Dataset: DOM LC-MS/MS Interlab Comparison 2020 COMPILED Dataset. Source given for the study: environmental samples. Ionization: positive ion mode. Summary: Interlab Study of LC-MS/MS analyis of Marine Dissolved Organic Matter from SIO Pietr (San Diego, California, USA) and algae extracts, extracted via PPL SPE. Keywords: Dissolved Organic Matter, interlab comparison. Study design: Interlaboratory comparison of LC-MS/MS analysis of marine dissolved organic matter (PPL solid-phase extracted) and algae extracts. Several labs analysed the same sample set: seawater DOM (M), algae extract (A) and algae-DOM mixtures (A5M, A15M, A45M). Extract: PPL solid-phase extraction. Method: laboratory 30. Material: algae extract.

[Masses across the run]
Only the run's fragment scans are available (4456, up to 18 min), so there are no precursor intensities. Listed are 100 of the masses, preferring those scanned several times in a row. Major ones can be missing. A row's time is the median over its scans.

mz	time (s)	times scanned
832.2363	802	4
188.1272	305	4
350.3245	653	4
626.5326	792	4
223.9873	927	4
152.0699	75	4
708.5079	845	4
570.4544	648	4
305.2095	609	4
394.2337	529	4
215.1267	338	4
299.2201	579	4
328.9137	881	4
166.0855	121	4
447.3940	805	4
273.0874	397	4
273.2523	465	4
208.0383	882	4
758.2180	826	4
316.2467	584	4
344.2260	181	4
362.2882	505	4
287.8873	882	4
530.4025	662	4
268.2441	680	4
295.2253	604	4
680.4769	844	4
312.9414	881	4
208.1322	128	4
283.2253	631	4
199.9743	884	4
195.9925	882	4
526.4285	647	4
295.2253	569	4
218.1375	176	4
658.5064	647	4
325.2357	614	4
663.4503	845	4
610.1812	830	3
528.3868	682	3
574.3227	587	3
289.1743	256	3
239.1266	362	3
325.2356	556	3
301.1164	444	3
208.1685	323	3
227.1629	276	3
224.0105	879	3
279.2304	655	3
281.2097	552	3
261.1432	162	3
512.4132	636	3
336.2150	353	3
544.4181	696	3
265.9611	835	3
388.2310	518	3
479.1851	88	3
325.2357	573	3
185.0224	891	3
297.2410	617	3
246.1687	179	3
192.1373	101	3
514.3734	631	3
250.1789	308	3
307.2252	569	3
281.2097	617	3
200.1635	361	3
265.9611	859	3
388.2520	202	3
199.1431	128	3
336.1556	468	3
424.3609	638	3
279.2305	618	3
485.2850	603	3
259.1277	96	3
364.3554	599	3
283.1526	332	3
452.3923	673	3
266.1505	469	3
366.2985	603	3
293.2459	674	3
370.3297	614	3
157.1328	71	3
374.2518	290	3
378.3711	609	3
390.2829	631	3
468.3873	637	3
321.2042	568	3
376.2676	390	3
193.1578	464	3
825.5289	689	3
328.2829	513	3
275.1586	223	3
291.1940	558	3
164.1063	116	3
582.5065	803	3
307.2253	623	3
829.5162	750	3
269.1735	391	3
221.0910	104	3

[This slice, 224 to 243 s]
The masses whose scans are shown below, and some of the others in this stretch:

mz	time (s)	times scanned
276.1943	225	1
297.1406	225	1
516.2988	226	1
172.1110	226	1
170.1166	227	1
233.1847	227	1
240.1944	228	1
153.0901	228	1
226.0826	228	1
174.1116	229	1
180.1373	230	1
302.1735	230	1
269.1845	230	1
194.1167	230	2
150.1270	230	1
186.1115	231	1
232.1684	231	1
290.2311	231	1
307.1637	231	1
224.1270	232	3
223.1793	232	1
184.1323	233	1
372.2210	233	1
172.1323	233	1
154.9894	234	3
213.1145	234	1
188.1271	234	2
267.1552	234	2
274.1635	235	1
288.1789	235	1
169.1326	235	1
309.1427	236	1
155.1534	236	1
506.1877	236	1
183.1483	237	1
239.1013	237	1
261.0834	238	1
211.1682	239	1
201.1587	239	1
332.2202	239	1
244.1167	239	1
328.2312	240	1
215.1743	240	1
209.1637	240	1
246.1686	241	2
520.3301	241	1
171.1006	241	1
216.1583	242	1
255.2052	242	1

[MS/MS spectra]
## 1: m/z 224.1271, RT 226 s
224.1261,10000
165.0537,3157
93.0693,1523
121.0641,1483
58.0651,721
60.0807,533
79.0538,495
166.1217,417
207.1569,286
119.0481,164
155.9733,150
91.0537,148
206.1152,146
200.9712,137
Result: Ion formula C12H18NO3+; adduct and structure open. Estimated probability 1.00.
Peak assignments:
- 58.0651: C3H8N+
- 60.0807: C3H10N+
- 79.0538: C6H7+
- 91.0537: C7H7+
- 93.0693: C7H9+
- 119.0481: C8H7O+
- 121.0641: C8H9O+
- 165.0537: C9H9O3+
- 166.1217: C10H16NO+
- 224.1261: precursor

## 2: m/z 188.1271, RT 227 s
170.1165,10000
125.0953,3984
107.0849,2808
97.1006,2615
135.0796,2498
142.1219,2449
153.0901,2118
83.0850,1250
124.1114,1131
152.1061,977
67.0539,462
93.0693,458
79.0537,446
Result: Tentatively 9-amino-9-oxononanoic acid, NC(=O)CCCCCCCC(=O)O (C9H17NO3, [M+H]+). Estimated probability 0.53. Class: Fatty Acyls.
Peak assignments:
- 67.0539: C5H7+
- 79.0537: C6H7+
- 83.0850: C6H11+
- 93.0693: C7H9+
- 97.1006: C7H13+
- 107.0849: C8H11+
- 124.1114: C8H14N+
- 125.0953: C8H13O+
- 135.0796: C9H11O+
- 142.1219: C8H16NO+
- 152.1061: C9H14NO+
- 153.0901: C9H13O2+
- 170.1165: C9H16NO2+
Ranked candidates for C9H17NO3 [M+H]+:
- 9-amino-9-oxononanoic acid, NC(=O)CCCCCCCC(=O)O 0.53
- 8-amino-7-oxononanoic acid, CC(N)C(=O)CCCCCC(=O)O 0.07
- 8-amino-2-methyl-8-oxooctanoic acid, CC(CCCCCC(N)=O)C(=O)O 0.05
- something else 0.35

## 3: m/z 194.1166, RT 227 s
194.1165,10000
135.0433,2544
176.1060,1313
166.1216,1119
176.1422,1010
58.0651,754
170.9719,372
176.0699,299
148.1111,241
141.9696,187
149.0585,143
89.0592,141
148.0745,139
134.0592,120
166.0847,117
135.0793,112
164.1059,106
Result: Ion formula C11H16NO2+; adduct and structure open. Estimated probability 0.96.
Peak assignments:
- 58.0651: C3H8N+
- 134.0592: C8H8NO+
- 135.0433: C8H7O2+
- 135.0793: C9H11O+
- 148.0745: C9H10NO+
- 148.1111: C10H14N+
- 149.0585: C9H9O2+
- 164.1059: C10H14NO+
- 166.0847: C9H12NO2+
- 166.1216: C10H16NO+
- 176.1060: C11H14NO+
- 194.1165: precursor

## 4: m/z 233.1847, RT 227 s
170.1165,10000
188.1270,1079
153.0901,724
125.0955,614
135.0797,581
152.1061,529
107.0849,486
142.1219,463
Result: Ion C11H25N2O3+, likely [M+NH4]+ of C11H21NO3; structure open. Estimated probability 0.87.
Peak assignments:
- 107.0849: C8H11+
- 125.0955: C8H13O+
- 142.1219: C8H16NO+
- 152.1061: C9H14NO+
- 170.1165: C9H16NO2+
- 188.1270: C9H18NO3+
Ranked candidates for C11H21NO3 [M+NH4]+:
- ethyl 9-amino-9-oxononanoate, CCOC(=O)CCCCCCCC(N)=O 0.41
- CN(C)C(=O)CCCCCCCC(=O)O (in silico) 0.03
- something else 0.56

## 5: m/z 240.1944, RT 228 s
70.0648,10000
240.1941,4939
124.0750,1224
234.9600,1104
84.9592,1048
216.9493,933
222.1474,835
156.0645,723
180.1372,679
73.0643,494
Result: Best ion formula, uncertain: C14H26NO2+. Estimated probability 0.53.
Peak assignments:
- 70.0648: C4H8N+
- 73.0643: C4H9O+
- 124.0750: C7H10NO+
- 180.1372: C11H18NO+
- 240.1941: precursor

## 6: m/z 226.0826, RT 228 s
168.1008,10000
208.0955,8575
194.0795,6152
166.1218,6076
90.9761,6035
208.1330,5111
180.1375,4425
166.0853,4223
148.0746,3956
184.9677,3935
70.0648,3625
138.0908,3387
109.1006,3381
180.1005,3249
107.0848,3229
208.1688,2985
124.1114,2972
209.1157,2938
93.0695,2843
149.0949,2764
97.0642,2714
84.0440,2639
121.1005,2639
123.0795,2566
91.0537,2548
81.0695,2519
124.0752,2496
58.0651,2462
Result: By mass alone: 149.0949 C10H13O+, 148.0746 C9H10NO+, 138.0908 C8H12NO+, 124.0752 C7H10NO+, 123.0795 C8H11O+, 107.0848 C8H11+, 97.0642 C6H9O+, 93.0695 C7H9+, 91.0537 C7H7+, 84.0440 C4H6NO+, 81.0695 C6H9+, 70.0648 C4H8N+, 58.0651 C3H8N+.

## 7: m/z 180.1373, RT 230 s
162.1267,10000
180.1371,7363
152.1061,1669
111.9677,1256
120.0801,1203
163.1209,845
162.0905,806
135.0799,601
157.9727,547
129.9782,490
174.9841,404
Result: Ion formula C11H18NO+; adduct and structure open. Estimated probability 1.00.
Peak assignments:
- 120.0801: C8H10N+
- 135.0799: C9H11O+
- 152.1061: C9H14NO+
- 162.1267: C11H16N+
- 180.1371: precursor

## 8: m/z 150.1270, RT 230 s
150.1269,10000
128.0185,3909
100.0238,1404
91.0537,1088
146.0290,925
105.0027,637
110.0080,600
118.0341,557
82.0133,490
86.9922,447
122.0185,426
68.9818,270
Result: Ion formula C10H16N+; adduct and structure open.

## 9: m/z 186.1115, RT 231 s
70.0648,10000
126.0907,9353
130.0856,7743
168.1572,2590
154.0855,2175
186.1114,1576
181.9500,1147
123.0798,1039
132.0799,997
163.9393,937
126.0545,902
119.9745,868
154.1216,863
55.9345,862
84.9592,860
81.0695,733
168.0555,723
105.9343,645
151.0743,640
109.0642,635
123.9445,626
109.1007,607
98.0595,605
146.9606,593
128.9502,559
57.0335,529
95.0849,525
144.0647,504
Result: Ion C9H16NO3+, likely [M+H]+ of C9H15NO3; structure open. Estimated probability 0.85.
Peak assignments:
- 57.0335: C3H5O+
- 70.0648: C4H8N+
- 81.0695: C6H9+
- 95.0849: C7H11+
- 98.0595: C5H8NO+
- 109.0642: C7H9O+
- 109.1007: C8H13+
- 123.0798: C8H11O+
- 126.0545: C6H8NO2+
- 126.0907: C7H12NO+
- 130.0856: C6H12NO2+
- 132.0799: C9H10N+
- 144.0647: C6H10NO3+
- 151.0743: C9H11O2+
- 154.0855: C8H12NO2+
- 186.1114: precursor

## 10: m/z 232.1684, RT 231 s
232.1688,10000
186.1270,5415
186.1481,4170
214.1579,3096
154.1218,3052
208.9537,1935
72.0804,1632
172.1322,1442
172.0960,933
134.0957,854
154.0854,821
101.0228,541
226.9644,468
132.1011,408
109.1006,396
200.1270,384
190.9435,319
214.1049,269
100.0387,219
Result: Ion C15H22NO+, likely [M+H]+ of C15H21NO; structure open. Estimated probability 0.83.
Peak assignments:
- 72.0804: C4H10N+
- 109.1006: C8H13+
- 134.0957: C9H12N+
- 154.1218: C9H16NO+
- 186.1270: C13H16N+
- 214.1579: C15H20N+
- 232.1688: precursor

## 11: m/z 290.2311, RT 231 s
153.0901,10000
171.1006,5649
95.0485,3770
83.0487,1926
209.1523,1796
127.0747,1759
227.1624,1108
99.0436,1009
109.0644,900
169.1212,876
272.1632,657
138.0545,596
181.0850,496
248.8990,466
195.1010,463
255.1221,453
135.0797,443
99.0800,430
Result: Best ion formula, uncertain: C15H32NO4+. Estimated probability 0.65.
Peak assignments:
- 83.0487: C5H7O+
- 95.0485: C6H7O+
- 99.0436: C5H7O2+
- 99.0800: C6H11O+
- 109.0644: C7H9O+
- 127.0747: C7H11O2+
- 135.0797: C9H11O+
- 153.0901: C9H13O2+
- 209.1523: C13H21O2+
- 227.1624: C13H23O3+

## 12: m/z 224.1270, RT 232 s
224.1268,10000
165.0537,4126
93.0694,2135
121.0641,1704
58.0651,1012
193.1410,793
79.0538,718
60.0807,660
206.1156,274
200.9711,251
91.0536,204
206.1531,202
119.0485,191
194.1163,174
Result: Ion formula C12H18NO3+; adduct and structure open. Estimated probability 1.00.
Peak assignments:
- 58.0651: C3H8N+
- 60.0807: C3H10N+
- 79.0538: C6H7+
- 91.0536: C7H7+
- 93.0694: C7H9+
- 119.0485: C8H7O+
- 121.0641: C8H9O+
- 165.0537: C9H9O3+
- 194.1163: C11H16NO2+
- 206.1156: C12H16NO2+
- 224.1268: precursor

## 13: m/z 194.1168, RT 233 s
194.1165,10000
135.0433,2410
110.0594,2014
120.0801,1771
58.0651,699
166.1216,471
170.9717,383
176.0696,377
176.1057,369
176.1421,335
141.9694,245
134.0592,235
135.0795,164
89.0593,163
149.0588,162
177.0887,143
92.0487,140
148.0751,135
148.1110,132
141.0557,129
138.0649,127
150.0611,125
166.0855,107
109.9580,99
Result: Ion formula C11H16NO2+; adduct and structure open. Estimated probability 0.99.
Peak assignments:
- 58.0651: C3H8N+
- 92.0487: C6H6N+
- 110.0594: C6H8NO+
- 120.0801: C8H10N+
- 134.0592: C8H8NO+
- 135.0433: C8H7O2+
- 135.0795: C9H11O+
- 148.0751: C9H10NO+
- 148.1110: C10H14N+
- 149.0588: C9H9O2+
- 166.0855: C9H12NO2+
- 166.1216: C10H16NO+
- 176.1057: C11H14NO+
- 194.1165: precursor

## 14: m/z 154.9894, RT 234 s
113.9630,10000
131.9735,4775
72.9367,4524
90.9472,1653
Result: Reads as inorganic or metal-containing ion. Estimated probability 0.80.

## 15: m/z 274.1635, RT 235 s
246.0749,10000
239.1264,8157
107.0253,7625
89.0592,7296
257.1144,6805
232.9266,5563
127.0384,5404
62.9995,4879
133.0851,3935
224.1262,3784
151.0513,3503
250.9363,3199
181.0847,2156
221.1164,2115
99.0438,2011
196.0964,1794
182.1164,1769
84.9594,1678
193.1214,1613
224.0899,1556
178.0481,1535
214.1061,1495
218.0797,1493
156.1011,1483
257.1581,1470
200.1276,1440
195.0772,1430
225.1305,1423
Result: Ion C13H24NO5+, likely [M+H]+ of C13H23NO5; structure open. This scan alone may not settle the call. Estimated probability 0.91.
Peak assignments:
- 89.0592: C4H9O2+
- 99.0438: C5H7O2+
- 127.0384: C6H7O3+
- 133.0851: C6H13O3+
- 156.1011: C8H14NO2+
- 181.0847: C10H13O3+
- 182.1164: C10H16NO2+
- 193.1214: C12H17O2+
- 196.0964: C10H14NO3+
- 200.1276: C10H18NO3+
- 214.1061: C10H16NO4+
- 221.1164: C13H17O3+
- 224.1262: C12H18NO3+
- 239.1264: C13H19O4+

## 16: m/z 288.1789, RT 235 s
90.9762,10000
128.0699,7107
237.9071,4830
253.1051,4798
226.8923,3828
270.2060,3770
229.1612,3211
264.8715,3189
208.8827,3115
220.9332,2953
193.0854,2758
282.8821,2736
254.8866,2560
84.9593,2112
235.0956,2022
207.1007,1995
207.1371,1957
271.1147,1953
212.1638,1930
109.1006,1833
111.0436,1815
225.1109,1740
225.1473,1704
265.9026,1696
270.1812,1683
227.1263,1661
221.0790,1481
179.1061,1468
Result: Best ion formula, uncertain: C14H26NO5+. This spectrum alone may not be enough to confirm it.

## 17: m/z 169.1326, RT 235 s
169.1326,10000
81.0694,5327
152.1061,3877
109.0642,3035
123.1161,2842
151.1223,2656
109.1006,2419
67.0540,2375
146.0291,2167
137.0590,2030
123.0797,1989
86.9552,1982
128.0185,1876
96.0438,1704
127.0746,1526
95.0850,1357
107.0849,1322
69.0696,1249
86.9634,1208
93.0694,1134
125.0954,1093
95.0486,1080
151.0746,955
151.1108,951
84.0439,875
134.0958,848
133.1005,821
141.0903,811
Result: Best ion formula, uncertain: C9H17N2O+. Estimated probability 0.88.
Peak assignments:
- 67.0540: C5H7+
- 69.0696: C5H9+
- 81.0694: C6H9+
- 84.0439: C4H6NO+
- 93.0694: C7H9+
- 95.0486: C6H7O+
- 95.0850: C7H11+
- 96.0438: C5H6NO+
- 107.0849: C8H11+
- 109.0642: C7H9O+
- 109.1006: C8H13+
- 123.0797: C8H11O+
- 125.0954: C8H13O+
- 134.0958: C9H12N+
- 151.1223: C9H15N2+
- 152.1061: C9H14NO+
- 169.1326: precursor

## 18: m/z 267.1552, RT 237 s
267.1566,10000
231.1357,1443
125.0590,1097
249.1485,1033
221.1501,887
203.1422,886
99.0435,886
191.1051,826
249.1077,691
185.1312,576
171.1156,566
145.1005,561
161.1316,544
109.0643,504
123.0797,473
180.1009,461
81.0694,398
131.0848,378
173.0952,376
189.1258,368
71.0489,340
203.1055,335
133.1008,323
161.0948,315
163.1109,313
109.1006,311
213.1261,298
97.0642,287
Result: Losses from the precursor: CH2O2 to 221.1501. By mass alone: 109.1006 C8H13+, 99.0435 C5H7O2+, 97.0642 C6H9O+, 81.0694 C6H9+, 71.0489 C4H7O+.

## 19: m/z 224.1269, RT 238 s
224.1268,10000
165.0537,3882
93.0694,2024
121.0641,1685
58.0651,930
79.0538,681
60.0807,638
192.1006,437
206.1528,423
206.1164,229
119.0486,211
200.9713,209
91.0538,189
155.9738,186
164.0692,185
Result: Ion formula C12H18NO3+; adduct and structure open. Estimated probability 1.00.
Peak assignments:
- 58.0651: C3H8N+
- 60.0807: C3H10N+
- 79.0538: C6H7+
- 91.0538: C7H7+
- 93.0694: C7H9+
- 119.0486: C8H7O+
- 121.0641: C8H9O+
- 164.0692: C9H10NO2+
- 165.0537: C9H9O3+
- 192.1006: C11H14NO2+
- 206.1164: C12H16NO2+
- 224.1268: precursor

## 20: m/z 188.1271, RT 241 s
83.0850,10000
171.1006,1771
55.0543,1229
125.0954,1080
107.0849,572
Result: Ion C9H18NO3+, likely [M+NH4]+ of C9H14O3; structure open. Estimated probability 0.86.
Peak assignments:
- 55.0543: C4H7+
- 83.0850: C6H11+
- 107.0849: C8H11+
- 125.0954: C8H13O+
- 171.1006: C9H15O3+

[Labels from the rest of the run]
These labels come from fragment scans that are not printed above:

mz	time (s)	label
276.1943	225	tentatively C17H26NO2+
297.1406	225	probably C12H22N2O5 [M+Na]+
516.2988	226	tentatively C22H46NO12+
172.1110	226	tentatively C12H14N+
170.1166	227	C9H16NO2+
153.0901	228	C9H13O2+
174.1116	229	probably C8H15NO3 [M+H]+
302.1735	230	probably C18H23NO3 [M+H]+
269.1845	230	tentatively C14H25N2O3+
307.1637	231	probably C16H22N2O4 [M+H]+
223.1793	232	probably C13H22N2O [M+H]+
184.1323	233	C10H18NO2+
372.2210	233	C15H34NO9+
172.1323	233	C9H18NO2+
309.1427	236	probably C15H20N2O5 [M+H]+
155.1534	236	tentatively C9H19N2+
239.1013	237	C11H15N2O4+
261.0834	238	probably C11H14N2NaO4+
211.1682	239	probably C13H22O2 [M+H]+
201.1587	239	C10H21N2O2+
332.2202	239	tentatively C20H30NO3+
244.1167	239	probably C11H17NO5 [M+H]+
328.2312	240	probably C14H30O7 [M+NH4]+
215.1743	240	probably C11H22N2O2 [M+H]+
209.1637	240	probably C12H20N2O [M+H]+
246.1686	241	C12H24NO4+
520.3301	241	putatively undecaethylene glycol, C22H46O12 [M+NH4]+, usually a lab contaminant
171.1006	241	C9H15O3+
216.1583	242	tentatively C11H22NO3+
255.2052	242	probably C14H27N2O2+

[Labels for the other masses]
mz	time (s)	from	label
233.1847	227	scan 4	probably C11H21NO3 [M+NH4]+
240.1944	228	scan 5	tentatively C14H26NO2+
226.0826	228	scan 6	unknown
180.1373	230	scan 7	C11H18NO+
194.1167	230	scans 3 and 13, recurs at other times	C11H16NO2+ (perhaps background, or a peak's tail)
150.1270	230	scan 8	probably C10H16N+
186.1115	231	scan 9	probably C9H15NO3 [M+H]+
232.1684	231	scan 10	probably C15H21NO [M+H]+
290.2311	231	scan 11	tentatively C15H32NO4+
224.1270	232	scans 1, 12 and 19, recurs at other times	C12H18NO3+ (perhaps background, or a peak's tail)
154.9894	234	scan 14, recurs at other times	probably an inorganic or metal-containing ion (perhaps background, or a peak's tail)
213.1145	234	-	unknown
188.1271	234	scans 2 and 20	tentatively 9-amino-9-oxononanoic acid, C9H17NO3 [M+H]+
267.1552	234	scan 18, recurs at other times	unknown (perhaps background, or a peak's tail)
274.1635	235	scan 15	probably C13H23NO5 [M+H]+
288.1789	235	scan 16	tentatively C14H26NO5+
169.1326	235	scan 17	tentatively C9H17N2O+
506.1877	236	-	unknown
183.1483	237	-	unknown